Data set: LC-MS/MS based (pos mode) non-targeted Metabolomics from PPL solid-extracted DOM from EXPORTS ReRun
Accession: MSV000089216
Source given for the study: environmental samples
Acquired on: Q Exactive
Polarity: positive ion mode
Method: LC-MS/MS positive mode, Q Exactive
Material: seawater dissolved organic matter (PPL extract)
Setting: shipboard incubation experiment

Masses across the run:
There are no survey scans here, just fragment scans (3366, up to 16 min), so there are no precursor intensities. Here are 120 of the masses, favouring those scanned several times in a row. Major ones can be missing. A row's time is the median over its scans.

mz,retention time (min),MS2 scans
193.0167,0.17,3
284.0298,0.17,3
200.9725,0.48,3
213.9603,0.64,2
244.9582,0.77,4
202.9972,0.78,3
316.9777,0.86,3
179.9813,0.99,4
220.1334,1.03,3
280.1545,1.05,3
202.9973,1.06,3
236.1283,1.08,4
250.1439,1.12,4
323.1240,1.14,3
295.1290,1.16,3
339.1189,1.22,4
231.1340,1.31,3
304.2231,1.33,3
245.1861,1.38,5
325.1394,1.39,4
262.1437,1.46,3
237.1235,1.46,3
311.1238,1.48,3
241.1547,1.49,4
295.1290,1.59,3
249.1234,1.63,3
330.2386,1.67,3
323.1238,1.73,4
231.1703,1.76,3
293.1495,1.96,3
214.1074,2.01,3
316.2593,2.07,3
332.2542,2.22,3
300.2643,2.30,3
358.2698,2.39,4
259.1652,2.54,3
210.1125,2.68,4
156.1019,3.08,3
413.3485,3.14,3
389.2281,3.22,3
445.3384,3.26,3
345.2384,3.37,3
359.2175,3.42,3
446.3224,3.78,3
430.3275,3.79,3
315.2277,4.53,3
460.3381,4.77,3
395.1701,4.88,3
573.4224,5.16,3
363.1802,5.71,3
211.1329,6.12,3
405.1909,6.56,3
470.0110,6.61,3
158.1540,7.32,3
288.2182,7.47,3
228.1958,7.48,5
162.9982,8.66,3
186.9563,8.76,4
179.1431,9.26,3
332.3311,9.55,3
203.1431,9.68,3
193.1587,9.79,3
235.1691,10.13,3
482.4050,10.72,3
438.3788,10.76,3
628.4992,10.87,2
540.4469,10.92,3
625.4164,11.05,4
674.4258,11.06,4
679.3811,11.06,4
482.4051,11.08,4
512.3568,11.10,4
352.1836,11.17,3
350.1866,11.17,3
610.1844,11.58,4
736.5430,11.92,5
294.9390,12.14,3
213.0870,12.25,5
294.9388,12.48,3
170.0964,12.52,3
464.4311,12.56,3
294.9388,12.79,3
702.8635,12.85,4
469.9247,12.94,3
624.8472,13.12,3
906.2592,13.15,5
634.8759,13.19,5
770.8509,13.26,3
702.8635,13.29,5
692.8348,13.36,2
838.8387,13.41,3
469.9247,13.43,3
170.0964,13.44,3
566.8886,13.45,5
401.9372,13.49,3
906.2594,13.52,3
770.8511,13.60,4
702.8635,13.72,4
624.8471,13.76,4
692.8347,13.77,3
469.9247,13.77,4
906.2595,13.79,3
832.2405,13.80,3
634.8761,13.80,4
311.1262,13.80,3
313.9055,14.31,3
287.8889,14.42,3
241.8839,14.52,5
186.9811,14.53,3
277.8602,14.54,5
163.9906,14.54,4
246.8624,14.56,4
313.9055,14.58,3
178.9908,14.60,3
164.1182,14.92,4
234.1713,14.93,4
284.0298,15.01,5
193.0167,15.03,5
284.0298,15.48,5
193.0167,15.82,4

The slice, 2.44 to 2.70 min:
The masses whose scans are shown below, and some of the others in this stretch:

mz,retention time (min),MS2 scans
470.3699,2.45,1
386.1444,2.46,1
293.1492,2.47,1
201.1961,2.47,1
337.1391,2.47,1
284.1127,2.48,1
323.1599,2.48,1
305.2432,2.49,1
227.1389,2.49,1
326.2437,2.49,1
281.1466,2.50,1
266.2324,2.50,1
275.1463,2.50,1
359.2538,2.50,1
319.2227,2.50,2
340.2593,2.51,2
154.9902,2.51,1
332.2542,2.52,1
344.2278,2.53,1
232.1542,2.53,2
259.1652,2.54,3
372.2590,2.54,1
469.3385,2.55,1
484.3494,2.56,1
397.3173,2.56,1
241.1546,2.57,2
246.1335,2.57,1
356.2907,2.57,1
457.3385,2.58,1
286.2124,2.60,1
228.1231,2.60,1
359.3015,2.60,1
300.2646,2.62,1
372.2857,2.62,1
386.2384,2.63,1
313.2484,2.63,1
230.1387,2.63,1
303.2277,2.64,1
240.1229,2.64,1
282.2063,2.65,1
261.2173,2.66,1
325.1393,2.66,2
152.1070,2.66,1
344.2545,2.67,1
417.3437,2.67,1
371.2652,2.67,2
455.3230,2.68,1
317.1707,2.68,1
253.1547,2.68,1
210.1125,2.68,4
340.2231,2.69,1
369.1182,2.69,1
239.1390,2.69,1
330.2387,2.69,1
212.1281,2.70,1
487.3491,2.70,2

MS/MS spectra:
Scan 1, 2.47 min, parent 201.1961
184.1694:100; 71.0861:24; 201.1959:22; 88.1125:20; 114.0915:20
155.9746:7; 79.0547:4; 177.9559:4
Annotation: Likely formula C11H24N2O ([M+H]+, ion C11H25N2O+). Estimated probability 1.00.
Structure candidates for C11H24N2O [M+H]+, most likely first:
- 6-amino-N-(2-methylbutyl)hexanamide, CCC(C)CNC(=O)CCCCCN, p=0.23
- 6-amino-N-(3-methylbutyl)hexanamide, CC(C)CCNC(=O)CCCCCN, p=0.08
- something else, p=0.69
Peak assignments:
- 201.1959 = C11H25N2O+ (precursor)
- 184.1694 = C11H22NO+ loss of NH3
- 114.0915 = C6H12NO+ loss of C5H13N
- 88.1125 = C5H14N+
- 79.0547 = C6H7+
- 71.0861 = C5H11+

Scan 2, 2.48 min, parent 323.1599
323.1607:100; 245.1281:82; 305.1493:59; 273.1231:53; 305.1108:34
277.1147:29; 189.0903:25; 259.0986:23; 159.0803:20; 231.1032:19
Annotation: Tentative composition C16H23N2O5+. Estimated probability 0.72.
Peak assignments:
- 323.1607 = C16H23N2O5+ (precursor)
- 305.1493 = C16H21N2O4+ loss of H2O
- 273.1231 = C15H17N2O3+
- 245.1281 = C14H17N2O2+ loss of C2H6O3
- 159.0803 = C11H11O+

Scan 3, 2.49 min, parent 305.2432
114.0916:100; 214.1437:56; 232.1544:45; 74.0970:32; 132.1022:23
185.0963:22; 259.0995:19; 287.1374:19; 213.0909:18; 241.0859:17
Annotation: Tentative composition C15H33N2O4+. This scan alone may not settle the call.

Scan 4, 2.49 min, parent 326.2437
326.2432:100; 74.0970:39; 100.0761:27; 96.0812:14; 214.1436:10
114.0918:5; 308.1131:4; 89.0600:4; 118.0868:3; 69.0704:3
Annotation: Composition C17H32N3O3+; not identified further. Estimated probability 0.91.
Peak assignments:
- 326.2432 = C17H32N3O3+ (precursor)
- 214.1436 = C11H20NO3+
- 118.0868 = C5H12NO2+
- 114.0918 = C6H12NO+
- 100.0761 = C5H10NO+
- 96.0812 = C6H10N+
- 74.0970 = C4H12N+
- 69.0704 = C5H9+

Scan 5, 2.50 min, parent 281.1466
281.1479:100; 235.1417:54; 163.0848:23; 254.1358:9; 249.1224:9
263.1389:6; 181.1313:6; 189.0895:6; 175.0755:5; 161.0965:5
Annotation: Likely formula C12H22N2O4 ([M+Na]+, ion C12H22N2NaO4+). This ion alone may not settle the call. Estimated probability 0.70.
Peak assignments:
- 281.1479 = C12H22N2NaO4+ (precursor)
- 249.1224 = C11H18N2NaO3+ loss of CH4O
- 235.1417 = C11H20N2NaO2+ loss of CH2O2
- 189.0895 = C10H14NaO2+ loss of C2H8N2O2
- 181.1313 = C8H18N2NaO+
- 175.0755 = C11H11O2+
- 163.0848 = C7H12N2NaO+
- 161.0965 = C11H13O+

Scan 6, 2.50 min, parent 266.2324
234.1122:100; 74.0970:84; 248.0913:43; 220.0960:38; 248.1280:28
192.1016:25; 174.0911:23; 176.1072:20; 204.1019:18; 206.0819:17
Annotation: By mass alone: 74.0970 C4H12N+. No formula scored well. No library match.

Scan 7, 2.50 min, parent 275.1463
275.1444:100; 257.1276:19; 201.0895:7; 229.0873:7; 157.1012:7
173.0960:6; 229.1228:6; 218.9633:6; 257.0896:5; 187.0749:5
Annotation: Reads as calcium adduct ion (CaC11H27N2OS+). Estimated probability 0.52.

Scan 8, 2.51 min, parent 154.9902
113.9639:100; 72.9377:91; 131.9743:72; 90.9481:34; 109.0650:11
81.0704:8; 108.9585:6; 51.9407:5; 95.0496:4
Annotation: Reads as inorganic or metal-containing ion. Estimated probability 0.80.

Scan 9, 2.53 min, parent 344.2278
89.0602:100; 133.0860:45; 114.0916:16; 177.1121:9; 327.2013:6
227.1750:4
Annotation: C14H30O8, seen as [M+NH4]+; assigned to heptaethylene glycol, OCCOCCOCCOCCOCCOCCOCCO. Estimated probability 0.94. Class: Organooxygen compounds.
Structure candidates for C14H30O8 [M+NH4]+, most likely first:
- heptaethylene glycol, OCCOCCOCCOCCOCCOCCOCCO, p=0.94
- something else, p=0.06
Peak assignments:
- 327.2013 = C14H31O8+ loss of NH3
- 177.1121 = C8H17O4+ from *CCOCCOCCOCCO
- 133.0860 = C6H13O3+ from *CCOCCOCCO
- 89.0602 = C4H9O2+ from *CCOCCO

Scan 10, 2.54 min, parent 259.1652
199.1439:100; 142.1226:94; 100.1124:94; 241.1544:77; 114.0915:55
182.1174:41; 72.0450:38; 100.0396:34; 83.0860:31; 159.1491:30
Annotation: Comes out with scan 5, and together they fit one molecule, C12H22N2O4, as [M+Na]+ there and [M+H]+ here. So this ion is probably C12H23N2O4+.
Structure candidates for C12H22N2O4 [M+H]+, most likely first:
- CC(=O)NCCCCCCNC(=O)CCC(=O)O (in silico), p=0.17
- something else, p=0.83
Peak assignments:
- 241.1544 = C12H21N2O3+ loss of H2O
- 199.1439 = C10H19N2O2+ loss of C2H4O2
- 182.1174 = C10H16NO2+ loss of C2H7NO2
- 159.1491 = C8H19N2O+
- 142.1226 = C8H16NO+
- 114.0915 = C6H12NO+
- 100.1124 = C6H14N+
- 100.0396 = C4H6NO2+
- 83.0860 = C6H11+
- 72.0450 = C3H6NO+

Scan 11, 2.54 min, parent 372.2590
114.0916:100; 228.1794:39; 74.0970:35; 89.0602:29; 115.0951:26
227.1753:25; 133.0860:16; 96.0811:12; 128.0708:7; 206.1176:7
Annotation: Composition C16H38NO8+; not identified further. This scan alone may not settle the call. Estimated probability 0.95.
Peak assignments:
- 133.0860 = C6H13O3+
- 89.0602 = C4H9O2+

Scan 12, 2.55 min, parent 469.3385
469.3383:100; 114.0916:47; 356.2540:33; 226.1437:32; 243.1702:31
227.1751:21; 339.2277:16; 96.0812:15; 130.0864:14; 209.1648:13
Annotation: Composition C24H45N4O5+; not identified further. Estimated probability 0.99.
Peak assignments:
- 469.3383 = C24H45N4O5+ (precursor)
- 339.2277 = C18H31N2O4+
- 243.1702 = C12H23N2O3+
- 227.1751 = C12H23N2O2+
- 226.1437 = C12H20NO3+
- 209.1648 = C12H21N2O+
- 130.0864 = C6H12NO2+
- 114.0916 = C6H12NO+
- 96.0812 = C6H10N+

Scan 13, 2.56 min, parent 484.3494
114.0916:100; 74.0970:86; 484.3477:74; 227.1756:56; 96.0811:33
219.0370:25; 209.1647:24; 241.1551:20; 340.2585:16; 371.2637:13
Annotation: Tentative composition C24H46N5O5+. Estimated probability 0.67.
Peak assignments:
- 484.3477 = C24H46N5O5+ (precursor)
- 241.1551 = C12H21N2O3+
- 227.1756 = C12H23N2O2+
- 209.1647 = C12H21N2O+
- 114.0916 = C6H12NO+
- 96.0811 = C6H10N+
- 74.0970 = C4H12N+

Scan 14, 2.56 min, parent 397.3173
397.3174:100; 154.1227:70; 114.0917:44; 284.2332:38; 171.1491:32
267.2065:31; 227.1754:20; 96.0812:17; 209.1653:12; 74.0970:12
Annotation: Likely formula C21H40N4O3 ([M+H]+, ion C21H41N4O3+). Estimated probability 0.89.
Peak assignments:
- 397.3174 = C21H41N4O3+ (precursor)
- 284.2332 = C15H30N3O2+
- 267.2065 = C15H27N2O2+
- 227.1754 = C12H23N2O2+
- 209.1653 = C12H21N2O+
- 171.1491 = C9H19N2O+
- 154.1227 = C9H16NO+
- 114.0917 = C6H12NO+
- 96.0812 = C6H10N+
- 74.0970 = C4H12N+

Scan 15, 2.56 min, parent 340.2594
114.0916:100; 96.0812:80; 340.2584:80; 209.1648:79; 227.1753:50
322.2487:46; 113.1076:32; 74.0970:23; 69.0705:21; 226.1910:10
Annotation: Composition C18H34N3O3+; not identified further. Estimated probability 0.99. Class: Lactams.
Peak assignments:
- 340.2584 = C18H34N3O3+ (precursor)
- 322.2487 = C18H32N3O2+ loss of H2O
- 227.1753 = C12H23N2O2+
- 226.1910 = C12H24N3O+
- 209.1648 = C12H21N2O+
- 114.0916 = C6H12NO+
- 113.1076 = C6H13N2+
- 96.0812 = C6H10N+
- 74.0970 = C4H12N+
- 69.0705 = C5H9+

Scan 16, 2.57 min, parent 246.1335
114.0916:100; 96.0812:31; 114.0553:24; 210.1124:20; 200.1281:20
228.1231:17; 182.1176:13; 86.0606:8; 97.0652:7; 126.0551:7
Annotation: Composition C11H20NO5+; not identified further. Estimated probability 1.00. Class: Fatty Acyls.
Peak assignments:
- 228.1231 = C11H18NO4+ loss of H2O
- 210.1124 = C11H16NO3+ loss of 2 H2O
- 200.1281 = C10H18NO3+ loss of CH2O2
- 182.1176 = C10H16NO2+ loss of CH2O2 + H2O
- 126.0551 = C6H8NO2+
- 114.0916 = C6H12NO+
- 114.0553 = C5H8NO2+
- 97.0652 = C6H9O+
- 96.0812 = C6H10N+
- 86.0606 = C4H8NO+

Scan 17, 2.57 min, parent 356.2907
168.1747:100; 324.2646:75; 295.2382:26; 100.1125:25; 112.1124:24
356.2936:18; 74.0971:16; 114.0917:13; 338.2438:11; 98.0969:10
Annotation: Likely formula C19H37N3O3 ([M+H]+, ion C19H38N3O3+). Estimated probability 0.86.
Peak assignments:
- 356.2936 = C19H38N3O3+ (precursor)
- 324.2646 = C18H34N3O2+ loss of CH4O
- 295.2382 = C17H31N2O2+ loss of C2H7NO
- 168.1747 = C11H22N+
- 114.0917 = C6H12NO+
- 112.1124 = C7H14N+
- 100.1125 = C6H14N+
- 98.0969 = C6H12N+
- 74.0971 = C4H12N+

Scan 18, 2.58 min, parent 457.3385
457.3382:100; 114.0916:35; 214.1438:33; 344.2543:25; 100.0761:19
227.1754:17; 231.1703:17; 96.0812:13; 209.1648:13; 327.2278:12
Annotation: Likely formula C23H44N4O5 ([M+H]+, ion C23H45N4O5+). Estimated probability 0.99.
Peak assignments:
- 457.3382 = C23H45N4O5+ (precursor)
- 344.2543 = C17H34N3O4+
- 327.2278 = C17H31N2O4+
- 231.1703 = C11H23N2O3+
- 227.1754 = C12H23N2O2+
- 214.1438 = C11H20NO3+
- 209.1648 = C12H21N2O+
- 114.0916 = C6H12NO+
- 100.0761 = C5H10NO+
- 96.0812 = C6H10N+

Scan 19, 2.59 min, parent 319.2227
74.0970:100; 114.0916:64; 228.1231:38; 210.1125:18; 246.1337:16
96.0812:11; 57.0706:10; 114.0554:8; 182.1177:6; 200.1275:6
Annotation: Likely formula C15H27NO5 ([M+NH4]+, ion C15H31N2O5+). Estimated probability 0.80.
Peak assignments:
- 246.1337 = C11H20NO5+ loss of C4H11N
- 114.0916 = C6H12NO+
- 114.0554 = C5H8NO2+
- 96.0812 = C6H10N+
- 74.0970 = C4H12N+
- 57.0706 = C4H9+

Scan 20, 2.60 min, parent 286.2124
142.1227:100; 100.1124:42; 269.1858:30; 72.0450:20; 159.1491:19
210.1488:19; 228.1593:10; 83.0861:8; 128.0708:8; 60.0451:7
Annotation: Composition C14H28N3O3+; not identified further. Estimated probability 0.98.
Peak assignments:
- 269.1858 = C14H25N2O3+ loss of NH3
- 228.1593 = C12H22NO3+ loss of C2H6N2
- 210.1488 = C12H20NO2+ loss of C2H8N2O
- 159.1491 = C8H19N2O+
- 142.1227 = C8H16NO+
- 128.0708 = C6H10NO2+
- 100.1124 = C6H14N+
- 83.0861 = C6H11+
- 72.0450 = C3H6NO+
- 60.0451 = C2H6NO+

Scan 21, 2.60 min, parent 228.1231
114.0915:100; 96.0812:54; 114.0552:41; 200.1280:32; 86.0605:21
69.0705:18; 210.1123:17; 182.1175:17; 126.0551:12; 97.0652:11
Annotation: Composition C11H18NO4+; not identified further. Estimated probability 1.00. Class: Fatty Acyls.
Peak assignments:
- 210.1123 = C11H16NO3+ loss of H2O
- 200.1280 = C10H18NO3+ loss of CO
- 182.1175 = C10H16NO2+ loss of CH2O2
- 126.0551 = C6H8NO2+
- 114.0915 = C6H12NO+
- 114.0552 = C5H8NO2+
- 97.0652 = C6H9O+
- 96.0812 = C6H10N+
- 86.0605 = C4H8NO+
- 69.0705 = C5H9+

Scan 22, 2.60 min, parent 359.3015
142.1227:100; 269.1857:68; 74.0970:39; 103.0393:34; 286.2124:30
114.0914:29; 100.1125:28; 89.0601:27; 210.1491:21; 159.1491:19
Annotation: By mass alone: 159.1491 C8H19N2O+, 142.1227 C8H16NO+, 114.0914 C6H12NO+, 103.0393 C4H7O3+, 100.1125 C6H14N+, 89.0601 C4H9O2+, 74.0970 C4H12N+. Often a marker: 89.0601 (polyethylene glycol unit); isomers are possible. No formula scored well. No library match.

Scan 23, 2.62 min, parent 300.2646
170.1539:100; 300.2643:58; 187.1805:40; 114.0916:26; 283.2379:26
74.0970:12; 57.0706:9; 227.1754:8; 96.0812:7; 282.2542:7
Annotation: Likely formula C16H33N3O2 ([M+H]+, ion C16H34N3O2+). Estimated probability 0.99.
Peak assignments:
- 300.2643 = C16H34N3O2+ (precursor)
- 283.2379 = C16H31N2O2+ loss of NH3
- 282.2542 = C16H32N3O+ loss of H2O
- 227.1754 = C12H23N2O2+ loss of C4H11N
- 187.1805 = C10H23N2O+
- 170.1539 = C10H20NO+
- 114.0916 = C6H12NO+
- 96.0812 = C6H10N+
- 74.0970 = C4H12N+
- 57.0706 = C4H9+

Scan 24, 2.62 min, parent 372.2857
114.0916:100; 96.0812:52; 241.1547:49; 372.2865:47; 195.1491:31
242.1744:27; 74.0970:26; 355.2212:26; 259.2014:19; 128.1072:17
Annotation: Likely formula C19H37N3O4 ([M+H]+, ion C19H38N3O4+). Estimated probability 0.85.
Peak assignments:
- 372.2865 = C19H38N3O4+ (precursor)
- 259.2014 = C13H27N2O3+
- 241.1547 = C12H21N2O3+
- 195.1491 = C11H19N2O+
- 128.1072 = C7H14NO+
- 114.0916 = C6H12NO+
- 96.0812 = C6H10N+
- 74.0970 = C4H12N+

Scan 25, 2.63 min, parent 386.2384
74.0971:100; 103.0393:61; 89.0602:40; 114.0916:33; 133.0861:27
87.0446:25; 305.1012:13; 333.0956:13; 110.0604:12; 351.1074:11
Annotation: Tentative composition C16H36NO9+. Estimated probability 0.84.
Peak assignments:
- 133.0861 = C6H13O3+
- 103.0393 = C4H7O3+
- 89.0602 = C4H9O2+
- 87.0446 = C4H7O2+

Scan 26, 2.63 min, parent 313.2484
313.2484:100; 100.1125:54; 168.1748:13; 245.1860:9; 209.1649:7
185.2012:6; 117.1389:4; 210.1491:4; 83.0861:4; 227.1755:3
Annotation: Likely formula C17H32N2O3 ([M+H]+, ion C17H33N2O3+). Estimated probability 0.88. Class: Fatty Acyls.
Structure candidates for C17H32N2O3 [M+H]+, most likely first:
- O=C(O)CCCCC(=O)NCCCCCCNC1CCCC1 (in silico), p=0.17
- something else, p=0.83
Peak assignments:
- 313.2484 = C17H33N2O3+ (precursor)
- 245.1860 = C12H25N2O3+ loss of C5H8
- 227.1755 = C12H23N2O2+ loss of C5H10O
- 210.1491 = C12H20NO2+
- 209.1649 = C12H21N2O+
- 185.2012 = C11H25N2+
- 168.1748 = C11H22N+
- 117.1389 = C6H17N2+
- 100.1125 = C6H14N+
- 83.0861 = C6H11+

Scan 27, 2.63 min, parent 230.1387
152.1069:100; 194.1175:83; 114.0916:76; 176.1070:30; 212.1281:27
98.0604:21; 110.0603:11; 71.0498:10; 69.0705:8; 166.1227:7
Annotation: Likely formula C11H19NO4 ([M+H]+, ion C11H20NO4+). Estimated probability 0.99.
Peak assignments:
- 212.1281 = C11H18NO3+ loss of H2O
- 194.1175 = C11H16NO2+ loss of 2 H2O
- 176.1070 = C11H14NO+ loss of 3 H2O
- 166.1227 = C10H16NO+ loss of CH2O2 + H2O
- 152.1069 = C9H14NO+ loss of C2H6O3
- 114.0916 = C6H12NO+
- 110.0603 = C6H8NO+
- 98.0604 = C5H8NO+
- 71.0498 = C4H7O+
- 69.0705 = C5H9+

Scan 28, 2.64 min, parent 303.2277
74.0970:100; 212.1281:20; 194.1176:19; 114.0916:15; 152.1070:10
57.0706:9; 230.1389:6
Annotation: Candidate ion formulas, none certain: C15H31N2O4+, score 0.52. The first would be C15H30N2O4 as [M+H]+. Under C15H31N2O4+: fragment formulas: 230.1389 C11H20NO4+, 152.1070 C9H14NO+, 114.0916 C6H12NO+, 74.0970 C4H12N+, 57.0706 C4H9+. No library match.

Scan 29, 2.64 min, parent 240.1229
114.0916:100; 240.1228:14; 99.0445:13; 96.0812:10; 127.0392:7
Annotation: Likely formula C12H17NO4 ([M+H]+, ion C12H18NO4+). Estimated probability 0.80.
Peak assignments:
- 240.1228 = C12H18NO4+ (precursor)
- 127.0392 = C6H7O3+
- 114.0916 = C6H12NO+
- 99.0445 = C5H7O2+
- 96.0812 = C6H10N+

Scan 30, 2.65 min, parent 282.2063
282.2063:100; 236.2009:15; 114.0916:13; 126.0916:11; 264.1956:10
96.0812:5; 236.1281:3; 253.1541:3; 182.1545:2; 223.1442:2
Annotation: Composition C16H28NO3+; not identified further. Estimated probability 1.00.
Peak assignments:
- 282.2063 = C16H28NO3+ (precursor)
- 264.1956 = C16H26NO2+ loss of H2O
- 236.2009 = C15H26NO+ loss of CH2O2
- 182.1545 = C11H20NO+
- 126.0916 = C7H12NO+
- 114.0916 = C6H12NO+
- 96.0812 = C6H10N+

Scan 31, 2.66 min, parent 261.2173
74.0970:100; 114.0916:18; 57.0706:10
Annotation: Candidate ion formulas, none certain: C13H29N2O3+, score 0.71. The first would be C13H28N2O3 as [M+H]+. Under C13H29N2O3+: fragment formulas: 114.0916 C6H12NO+, 74.0970 C4H12N+, 57.0706 C4H9+. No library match.

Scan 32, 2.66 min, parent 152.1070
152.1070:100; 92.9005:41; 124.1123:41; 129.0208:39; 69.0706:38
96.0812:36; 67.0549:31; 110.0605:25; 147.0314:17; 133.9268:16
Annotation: Composition C9H14NO+; not identified further. Estimated probability 1.00.
Peak assignments:
- 152.1070 = C9H14NO+ (precursor)
- 124.1123 = C8H14N+ loss of CO
- 110.0605 = C6H8NO+ loss of C3H6
- 96.0812 = C6H10N+ loss of C3H4O
- 69.0706 = C5H9+ loss of C4H5NO
- 67.0549 = C5H7+ loss of C4H7NO

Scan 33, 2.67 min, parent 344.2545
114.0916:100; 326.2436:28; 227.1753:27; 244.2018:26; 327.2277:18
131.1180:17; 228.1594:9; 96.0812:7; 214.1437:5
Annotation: Composition C17H34N3O4+; not identified further. Estimated probability 1.00.
Peak assignments:
- 327.2277 = C17H31N2O4+ loss of NH3
- 326.2436 = C17H32N3O3+ loss of H2O
- 244.2018 = C12H26N3O2+
- 228.1594 = C12H22NO3+
- 227.1753 = C12H23N2O2+
- 214.1437 = C11H20NO3+
- 131.1180 = C6H15N2O+
- 114.0916 = C6H12NO+
- 96.0812 = C6H10N+

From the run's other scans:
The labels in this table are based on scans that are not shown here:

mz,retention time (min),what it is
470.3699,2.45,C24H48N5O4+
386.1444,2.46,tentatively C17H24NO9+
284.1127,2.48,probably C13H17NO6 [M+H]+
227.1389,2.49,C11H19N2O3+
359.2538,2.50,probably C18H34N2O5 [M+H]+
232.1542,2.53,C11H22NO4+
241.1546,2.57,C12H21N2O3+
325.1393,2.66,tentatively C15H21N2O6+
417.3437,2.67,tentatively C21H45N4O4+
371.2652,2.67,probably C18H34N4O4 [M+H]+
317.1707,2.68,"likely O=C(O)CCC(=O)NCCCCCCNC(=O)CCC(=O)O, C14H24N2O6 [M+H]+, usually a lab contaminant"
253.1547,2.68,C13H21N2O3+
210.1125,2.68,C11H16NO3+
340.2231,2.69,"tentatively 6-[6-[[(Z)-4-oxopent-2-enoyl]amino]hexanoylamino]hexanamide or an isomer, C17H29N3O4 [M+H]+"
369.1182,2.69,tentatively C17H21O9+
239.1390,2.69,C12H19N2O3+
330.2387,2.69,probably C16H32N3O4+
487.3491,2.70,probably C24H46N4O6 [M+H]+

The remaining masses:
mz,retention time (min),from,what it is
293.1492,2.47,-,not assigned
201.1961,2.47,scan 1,probably C11H24N2O [M+H]+
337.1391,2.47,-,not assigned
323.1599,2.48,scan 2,tentatively C16H23N2O5+
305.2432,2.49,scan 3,tentatively C15H33N2O4+
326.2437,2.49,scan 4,C17H32N3O3+
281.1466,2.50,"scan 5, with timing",probably [M+Na]+ of the molecule that gives 259.1652 (C12H22N2O4)
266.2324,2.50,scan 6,not assigned
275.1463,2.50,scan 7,probably a calcium adduct ion
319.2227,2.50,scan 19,probably C15H27NO5 [M+NH4]+
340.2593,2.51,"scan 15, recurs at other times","C18H34N3O3+ (perhaps background, or a peak's tail)"
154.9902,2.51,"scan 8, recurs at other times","probably an inorganic or metal-containing ion (perhaps background, or a peak's tail)"
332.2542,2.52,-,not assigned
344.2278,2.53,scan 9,"heptaethylene glycol, C14H30O8 [M+NH4]+, usually a lab contaminant"
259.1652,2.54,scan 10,probably C12H22N2O4 [M+H]+
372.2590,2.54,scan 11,"probably C16H38NO8+, in a PEG-type series, so probably a contaminant"
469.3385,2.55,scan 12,C24H45N4O5+
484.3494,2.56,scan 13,tentatively C24H46N5O5+
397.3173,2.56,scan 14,probably C21H40N4O3 [M+H]+
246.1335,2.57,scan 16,C11H20NO5+
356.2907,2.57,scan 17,probably C19H37N3O3 [M+H]+
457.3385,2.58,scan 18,probably C23H44N4O5 [M+H]+
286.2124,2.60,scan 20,C14H28N3O3+
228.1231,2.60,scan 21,C11H18NO4+
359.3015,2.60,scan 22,not assigned
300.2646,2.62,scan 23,probably C16H33N3O2 [M+H]+
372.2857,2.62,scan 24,probably C19H37N3O4 [M+H]+
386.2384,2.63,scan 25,tentatively C16H36NO9+
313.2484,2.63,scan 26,probably C17H32N2O3 [M+H]+
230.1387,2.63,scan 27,probably C11H19NO4 [M+H]+
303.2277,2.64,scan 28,not assigned
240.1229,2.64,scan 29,probably C12H17NO4 [M+H]+
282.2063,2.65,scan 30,C16H28NO3+
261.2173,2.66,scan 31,not assigned
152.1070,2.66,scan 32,C9H14NO+
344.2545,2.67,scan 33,C17H34N3O4+
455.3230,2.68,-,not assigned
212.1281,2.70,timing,probably [M+H-H2O]+ of the molecule that gives 230.1387 (C11H19NO4)

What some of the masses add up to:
- At 2.54 min, 2 masses probably come from one molecule, C12H22N2O4: 259.1652 [M+H]+ and 281.1466 [M+Na]+.
- At 2.63 min, 2 masses probably come from one molecule, C11H19NO4: 230.1387 [M+H]+ and 212.1281 [M+H-H2O]+.